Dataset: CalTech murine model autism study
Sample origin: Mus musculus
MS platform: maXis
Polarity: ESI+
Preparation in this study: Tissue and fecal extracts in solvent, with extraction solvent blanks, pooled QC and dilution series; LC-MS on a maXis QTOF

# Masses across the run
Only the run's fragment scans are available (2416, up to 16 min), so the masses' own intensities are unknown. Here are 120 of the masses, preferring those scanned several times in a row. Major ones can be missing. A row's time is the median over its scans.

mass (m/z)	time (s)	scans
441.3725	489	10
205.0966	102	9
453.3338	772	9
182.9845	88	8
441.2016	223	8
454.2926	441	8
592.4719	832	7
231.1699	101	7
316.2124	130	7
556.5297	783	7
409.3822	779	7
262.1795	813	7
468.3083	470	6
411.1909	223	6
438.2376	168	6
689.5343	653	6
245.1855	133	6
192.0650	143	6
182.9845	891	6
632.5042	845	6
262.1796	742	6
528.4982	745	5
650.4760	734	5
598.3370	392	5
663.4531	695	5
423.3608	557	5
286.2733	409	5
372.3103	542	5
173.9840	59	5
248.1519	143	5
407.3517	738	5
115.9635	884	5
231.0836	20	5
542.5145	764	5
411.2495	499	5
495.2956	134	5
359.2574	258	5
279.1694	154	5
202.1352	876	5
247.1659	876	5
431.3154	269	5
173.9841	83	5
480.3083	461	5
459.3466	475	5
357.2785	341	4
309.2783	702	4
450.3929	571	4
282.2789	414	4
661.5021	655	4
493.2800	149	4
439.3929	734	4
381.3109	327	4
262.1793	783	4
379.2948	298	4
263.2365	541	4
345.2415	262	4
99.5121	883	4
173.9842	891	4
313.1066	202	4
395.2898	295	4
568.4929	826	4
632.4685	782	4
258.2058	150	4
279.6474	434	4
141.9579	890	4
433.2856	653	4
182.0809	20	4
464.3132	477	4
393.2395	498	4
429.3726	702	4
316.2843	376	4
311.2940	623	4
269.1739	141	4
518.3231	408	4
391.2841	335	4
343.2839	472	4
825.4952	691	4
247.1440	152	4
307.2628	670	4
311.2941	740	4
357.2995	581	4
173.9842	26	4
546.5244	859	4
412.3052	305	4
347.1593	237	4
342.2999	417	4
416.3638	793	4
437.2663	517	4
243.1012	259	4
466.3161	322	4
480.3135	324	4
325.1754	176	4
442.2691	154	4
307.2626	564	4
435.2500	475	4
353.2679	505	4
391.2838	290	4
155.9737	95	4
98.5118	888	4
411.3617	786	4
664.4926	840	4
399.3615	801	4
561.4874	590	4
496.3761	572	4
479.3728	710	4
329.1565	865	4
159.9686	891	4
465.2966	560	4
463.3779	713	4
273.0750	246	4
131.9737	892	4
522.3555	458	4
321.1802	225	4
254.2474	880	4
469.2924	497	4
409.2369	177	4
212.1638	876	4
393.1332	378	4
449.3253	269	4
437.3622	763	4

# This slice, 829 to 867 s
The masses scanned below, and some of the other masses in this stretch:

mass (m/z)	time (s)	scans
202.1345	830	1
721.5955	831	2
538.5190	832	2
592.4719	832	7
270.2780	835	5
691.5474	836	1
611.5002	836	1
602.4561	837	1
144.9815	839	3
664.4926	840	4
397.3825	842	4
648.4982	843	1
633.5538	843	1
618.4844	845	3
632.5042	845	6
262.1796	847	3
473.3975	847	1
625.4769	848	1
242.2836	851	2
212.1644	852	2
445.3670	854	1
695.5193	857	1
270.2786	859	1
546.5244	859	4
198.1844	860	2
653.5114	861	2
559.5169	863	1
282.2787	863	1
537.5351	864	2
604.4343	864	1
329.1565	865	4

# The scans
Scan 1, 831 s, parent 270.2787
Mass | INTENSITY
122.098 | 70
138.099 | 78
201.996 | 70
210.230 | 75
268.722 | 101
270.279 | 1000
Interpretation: Best ion formula, uncertain: C17H36NO+.

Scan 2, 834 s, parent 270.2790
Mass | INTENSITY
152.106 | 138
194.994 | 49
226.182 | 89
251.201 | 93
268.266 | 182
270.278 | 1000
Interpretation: Best ion formula, uncertain: C17H36NO+.

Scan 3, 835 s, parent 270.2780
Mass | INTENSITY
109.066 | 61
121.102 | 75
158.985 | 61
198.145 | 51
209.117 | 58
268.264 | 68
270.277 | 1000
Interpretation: Best ion formula, uncertain: C17H36NO+. A better scan would help confirm this.

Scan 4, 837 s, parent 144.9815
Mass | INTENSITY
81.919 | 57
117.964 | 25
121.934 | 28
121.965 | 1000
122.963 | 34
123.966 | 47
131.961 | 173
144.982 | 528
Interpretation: Likely inorganic or metal-containing ion.

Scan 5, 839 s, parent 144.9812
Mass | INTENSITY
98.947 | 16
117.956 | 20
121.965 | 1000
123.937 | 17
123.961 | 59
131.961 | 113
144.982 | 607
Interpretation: Likely inorganic or metal-containing ion.

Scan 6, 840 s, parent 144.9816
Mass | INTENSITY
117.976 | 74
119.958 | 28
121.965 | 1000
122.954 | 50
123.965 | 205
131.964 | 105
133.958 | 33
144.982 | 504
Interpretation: Likely inorganic or metal-containing ion.

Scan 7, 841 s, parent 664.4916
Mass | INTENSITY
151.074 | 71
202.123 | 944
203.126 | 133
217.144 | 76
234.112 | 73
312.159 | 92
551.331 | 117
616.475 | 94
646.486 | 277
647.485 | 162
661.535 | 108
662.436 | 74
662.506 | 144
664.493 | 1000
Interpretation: No confident formula. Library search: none.

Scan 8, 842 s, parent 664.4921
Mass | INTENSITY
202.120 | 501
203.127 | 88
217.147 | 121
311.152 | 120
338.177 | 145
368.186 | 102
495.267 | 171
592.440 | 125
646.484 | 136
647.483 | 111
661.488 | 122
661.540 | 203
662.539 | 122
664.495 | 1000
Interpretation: Best ion formula, uncertain: C42H66NO5+.

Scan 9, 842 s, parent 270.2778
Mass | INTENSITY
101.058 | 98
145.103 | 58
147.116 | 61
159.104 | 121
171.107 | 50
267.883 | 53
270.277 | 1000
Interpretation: Best ion formula, uncertain: C17H36NO+. A better scan would help confirm this.

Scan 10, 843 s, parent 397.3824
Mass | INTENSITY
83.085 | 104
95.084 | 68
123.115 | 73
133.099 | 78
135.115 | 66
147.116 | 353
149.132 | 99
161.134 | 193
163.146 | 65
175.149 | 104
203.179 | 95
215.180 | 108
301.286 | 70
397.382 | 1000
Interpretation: Ion formula C29H49+; adduct and structure open.

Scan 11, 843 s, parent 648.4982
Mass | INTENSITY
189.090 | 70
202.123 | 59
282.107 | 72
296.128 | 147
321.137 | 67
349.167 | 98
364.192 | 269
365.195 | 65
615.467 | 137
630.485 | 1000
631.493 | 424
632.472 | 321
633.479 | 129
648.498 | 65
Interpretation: Best ion formula, uncertain: C42H66NO4+.
Assigned peaks:
189.090 = C12H13O2+
202.123 = C13H16NO+
296.128 = C18H18NO3+
630.485 = C42H64NO3+ (H2O lost)
631.493 = C42H65NO3+•
648.498 = precursor

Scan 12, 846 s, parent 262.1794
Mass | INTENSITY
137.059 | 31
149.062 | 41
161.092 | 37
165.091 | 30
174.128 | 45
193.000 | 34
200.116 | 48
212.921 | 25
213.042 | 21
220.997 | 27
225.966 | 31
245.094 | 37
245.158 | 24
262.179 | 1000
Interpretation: Best ion formula, uncertain: C16H24NO2+.

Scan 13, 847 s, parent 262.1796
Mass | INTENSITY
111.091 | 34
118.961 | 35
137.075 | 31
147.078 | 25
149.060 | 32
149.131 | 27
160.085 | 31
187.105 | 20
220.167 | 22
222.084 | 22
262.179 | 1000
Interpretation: Best ion formula, uncertain: C16H24NO2+.

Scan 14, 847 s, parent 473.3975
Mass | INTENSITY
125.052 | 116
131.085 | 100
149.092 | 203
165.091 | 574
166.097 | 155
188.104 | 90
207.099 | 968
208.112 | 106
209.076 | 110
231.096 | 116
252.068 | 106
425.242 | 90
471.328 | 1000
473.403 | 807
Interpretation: Low-mass fragments fit 165.091 C10H13O2+, 149.092 C5H13N2O3+, 131.085 C10H11+. No confident formula. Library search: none.

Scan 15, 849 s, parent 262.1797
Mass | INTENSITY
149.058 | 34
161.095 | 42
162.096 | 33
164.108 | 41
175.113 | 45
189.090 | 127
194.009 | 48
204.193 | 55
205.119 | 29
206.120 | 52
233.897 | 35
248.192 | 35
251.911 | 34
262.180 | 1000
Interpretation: Best ion formula, uncertain: C16H24NO2+.

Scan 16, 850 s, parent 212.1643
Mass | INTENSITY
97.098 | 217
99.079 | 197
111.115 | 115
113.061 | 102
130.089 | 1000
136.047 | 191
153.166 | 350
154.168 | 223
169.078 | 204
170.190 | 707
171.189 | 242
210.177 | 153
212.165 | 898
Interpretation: Ion formula C12H22NO2+; adduct and structure open. A better scan would help confirm this.

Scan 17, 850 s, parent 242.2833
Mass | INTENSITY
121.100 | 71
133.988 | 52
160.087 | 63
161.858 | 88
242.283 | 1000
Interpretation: Best ion formula, uncertain: C16H36N+.

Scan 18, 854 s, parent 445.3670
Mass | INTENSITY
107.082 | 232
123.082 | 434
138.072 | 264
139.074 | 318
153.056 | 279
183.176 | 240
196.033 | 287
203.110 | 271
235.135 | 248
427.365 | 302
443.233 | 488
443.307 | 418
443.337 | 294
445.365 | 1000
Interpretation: Best ion formula, uncertain: C29H49O3+. This spectrum alone may not be enough to confirm it.

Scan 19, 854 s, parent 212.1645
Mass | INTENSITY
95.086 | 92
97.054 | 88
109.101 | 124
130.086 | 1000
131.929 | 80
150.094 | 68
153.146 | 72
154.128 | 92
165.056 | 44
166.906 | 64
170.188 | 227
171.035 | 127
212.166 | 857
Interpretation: Low-mass fragments fit 130.086 C6H12NO2+, 109.101 C8H13+, 95.086 C7H11+. Candidate ion formulas, none certain: C12H22NO2+ 0.35. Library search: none.

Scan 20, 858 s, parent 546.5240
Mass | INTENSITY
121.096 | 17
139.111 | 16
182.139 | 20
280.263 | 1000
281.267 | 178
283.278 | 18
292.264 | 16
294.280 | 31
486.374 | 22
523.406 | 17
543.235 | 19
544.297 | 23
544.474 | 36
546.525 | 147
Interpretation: Candidate ion formulas, none certain: C36H68NO2+ 0.51. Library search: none.

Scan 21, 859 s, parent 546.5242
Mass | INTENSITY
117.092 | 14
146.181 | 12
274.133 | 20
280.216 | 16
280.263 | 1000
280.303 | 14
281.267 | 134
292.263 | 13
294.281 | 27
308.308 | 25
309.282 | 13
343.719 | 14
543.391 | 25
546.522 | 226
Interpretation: Candidate ion formulas, none certain: C36H68NO2+ 0.50. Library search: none.

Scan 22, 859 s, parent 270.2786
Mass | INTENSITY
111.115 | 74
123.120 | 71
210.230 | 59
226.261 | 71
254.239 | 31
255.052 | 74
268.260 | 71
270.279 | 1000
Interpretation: Best ion formula, uncertain: C17H36NO+.

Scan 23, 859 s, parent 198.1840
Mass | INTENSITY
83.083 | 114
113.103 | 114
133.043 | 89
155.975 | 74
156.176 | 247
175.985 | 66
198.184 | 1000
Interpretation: Ion formula C12H24NO+; adduct and structure open. A better scan would help confirm this.

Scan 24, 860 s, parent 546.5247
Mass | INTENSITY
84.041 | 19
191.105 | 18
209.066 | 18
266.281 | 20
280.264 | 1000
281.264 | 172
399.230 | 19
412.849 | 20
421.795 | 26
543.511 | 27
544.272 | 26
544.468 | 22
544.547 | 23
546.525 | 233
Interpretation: Candidate ion formulas, none certain: C36H68NO2+ 0.25. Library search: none.

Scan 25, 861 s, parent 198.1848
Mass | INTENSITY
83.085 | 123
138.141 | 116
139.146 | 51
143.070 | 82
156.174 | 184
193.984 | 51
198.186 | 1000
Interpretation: Ion C12H24NO+, likely [M+H]+ of C12H23NO; structure open.
Assigned peaks:
83.085 = C6H11+
156.174 = C10H22N+ (C2H2O lost)
198.186 = precursor

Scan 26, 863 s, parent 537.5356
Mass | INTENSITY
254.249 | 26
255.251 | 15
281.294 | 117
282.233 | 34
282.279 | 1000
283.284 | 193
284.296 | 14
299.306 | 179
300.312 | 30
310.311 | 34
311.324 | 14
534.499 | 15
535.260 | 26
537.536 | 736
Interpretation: [M+H]+ of C34H68N2O2; a weak lead is N-[2-(hexadecanoylamino)ethyl]hexadecanamide, CCCCCCCCCCCCCCCC(=O)NCCNC(=O)CCCCCCCCCCCCCCC or something close to it. Class: Fatty Acyls.
Assigned peaks:
281.294 = C18H37N2+
282.279 = C18H36NO+
299.306 = C18H39N2O+
537.536 = precursor
Structure candidates for C34H68N2O2 [M+H]+, most likely first:
N-[2-(hexadecanoylamino)ethyl]hexadecanamide, CCCCCCCCCCCCCCCC(=O)NCCNC(=O)CCCCCCCCCCCCCCC: 0.39
none of these: 0.61

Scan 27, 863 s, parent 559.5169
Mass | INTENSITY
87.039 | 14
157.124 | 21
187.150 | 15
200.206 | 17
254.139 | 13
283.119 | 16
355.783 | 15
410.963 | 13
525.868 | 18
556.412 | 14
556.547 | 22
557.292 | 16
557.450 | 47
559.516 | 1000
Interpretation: Comes out with scan 26, and the two masses fit one molecule, C34H68N2O2, as [M+H]+ there and [M+Na]+ here. That would make the ion C34H68N2NaO2+.

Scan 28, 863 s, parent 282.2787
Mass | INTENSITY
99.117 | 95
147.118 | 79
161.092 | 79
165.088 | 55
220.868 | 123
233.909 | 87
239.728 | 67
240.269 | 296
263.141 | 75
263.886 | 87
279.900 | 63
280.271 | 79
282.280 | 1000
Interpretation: Losses from the precursor: C2H2O to 240.269. Low-mass fragments fit 99.117 C7H15+. No confident formula. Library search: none.

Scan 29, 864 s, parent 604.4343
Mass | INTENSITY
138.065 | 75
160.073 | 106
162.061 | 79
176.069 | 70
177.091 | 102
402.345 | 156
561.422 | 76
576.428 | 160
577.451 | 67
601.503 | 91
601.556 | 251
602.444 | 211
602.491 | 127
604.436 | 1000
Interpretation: Low-mass fragments fit 138.065 C6H8N3O+. No confident formula. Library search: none.

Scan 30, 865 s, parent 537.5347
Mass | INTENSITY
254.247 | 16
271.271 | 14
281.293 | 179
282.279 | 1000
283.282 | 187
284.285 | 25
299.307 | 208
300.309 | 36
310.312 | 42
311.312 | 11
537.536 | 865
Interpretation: Best ion formula, uncertain: C34H69N2O2+. This spectrum alone may not be enough to confirm it.
Assigned peaks:
281.293 = C18H37N2+
282.279 = C18H36NO+
537.536 = precursor
Structure candidates for C34H68N2O2 [M+H]+, most likely first:
N-[2-(hexadecanoylamino)ethyl]hexadecanamide, CCCCCCCCCCCCCCCC(=O)NCCNC(=O)CCCCCCCCCCCCCCC: 0.42
none of these: 0.58

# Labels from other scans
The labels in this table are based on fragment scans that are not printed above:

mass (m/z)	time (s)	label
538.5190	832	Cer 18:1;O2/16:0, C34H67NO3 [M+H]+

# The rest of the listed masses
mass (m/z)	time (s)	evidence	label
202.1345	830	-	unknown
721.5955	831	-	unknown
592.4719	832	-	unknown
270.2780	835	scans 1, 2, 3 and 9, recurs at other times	tentatively C17H36NO+ (perhaps background, or a peak's tail)
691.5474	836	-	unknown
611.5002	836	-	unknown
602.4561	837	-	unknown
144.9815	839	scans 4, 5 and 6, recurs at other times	probably an inorganic or metal-containing ion (perhaps background, or a peak's tail)
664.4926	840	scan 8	tentatively C42H66NO5+
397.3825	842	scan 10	probably C29H49+
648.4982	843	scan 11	tentatively C42H66NO4+
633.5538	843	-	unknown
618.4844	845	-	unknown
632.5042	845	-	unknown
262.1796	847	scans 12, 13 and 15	tentatively C16H24NO2+
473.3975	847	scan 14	unknown
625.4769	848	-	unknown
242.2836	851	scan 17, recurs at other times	tentatively C16H36N+ (perhaps background, or a peak's tail)
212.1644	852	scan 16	probably C12H22NO2+
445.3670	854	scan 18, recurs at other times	tentatively C29H49O3+ (perhaps background, or a peak's tail)
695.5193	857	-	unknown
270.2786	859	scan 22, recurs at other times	tentatively C17H36NO+ (perhaps background, or a peak's tail)
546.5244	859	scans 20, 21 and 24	unknown
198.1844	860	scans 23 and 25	probably C12H23NO [M+H]+
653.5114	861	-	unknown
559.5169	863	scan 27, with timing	probably [M+Na]+ of the molecule that gives 537.5351 (tentatively N-[2-(hexadecanoylamino)ethyl]hexadecanamide or an isomer), usually a lab contaminant
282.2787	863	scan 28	unknown
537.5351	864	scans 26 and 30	tentatively N-[2-(hexadecanoylamino)ethyl]hexadecanamide or an isomer, C34H68N2O2 [M+H]+, usually a lab contaminant
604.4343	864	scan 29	unknown
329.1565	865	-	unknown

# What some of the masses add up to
- At 864 s, 2 masses probably come from one molecule, tentatively N-[2-(hexadecanoylamino)ethyl]hexadecanamide or an isomer (C34H68N2O2), usually a lab contaminant: 537.5351 [M+H]+ and 559.5169 [M+Na]+.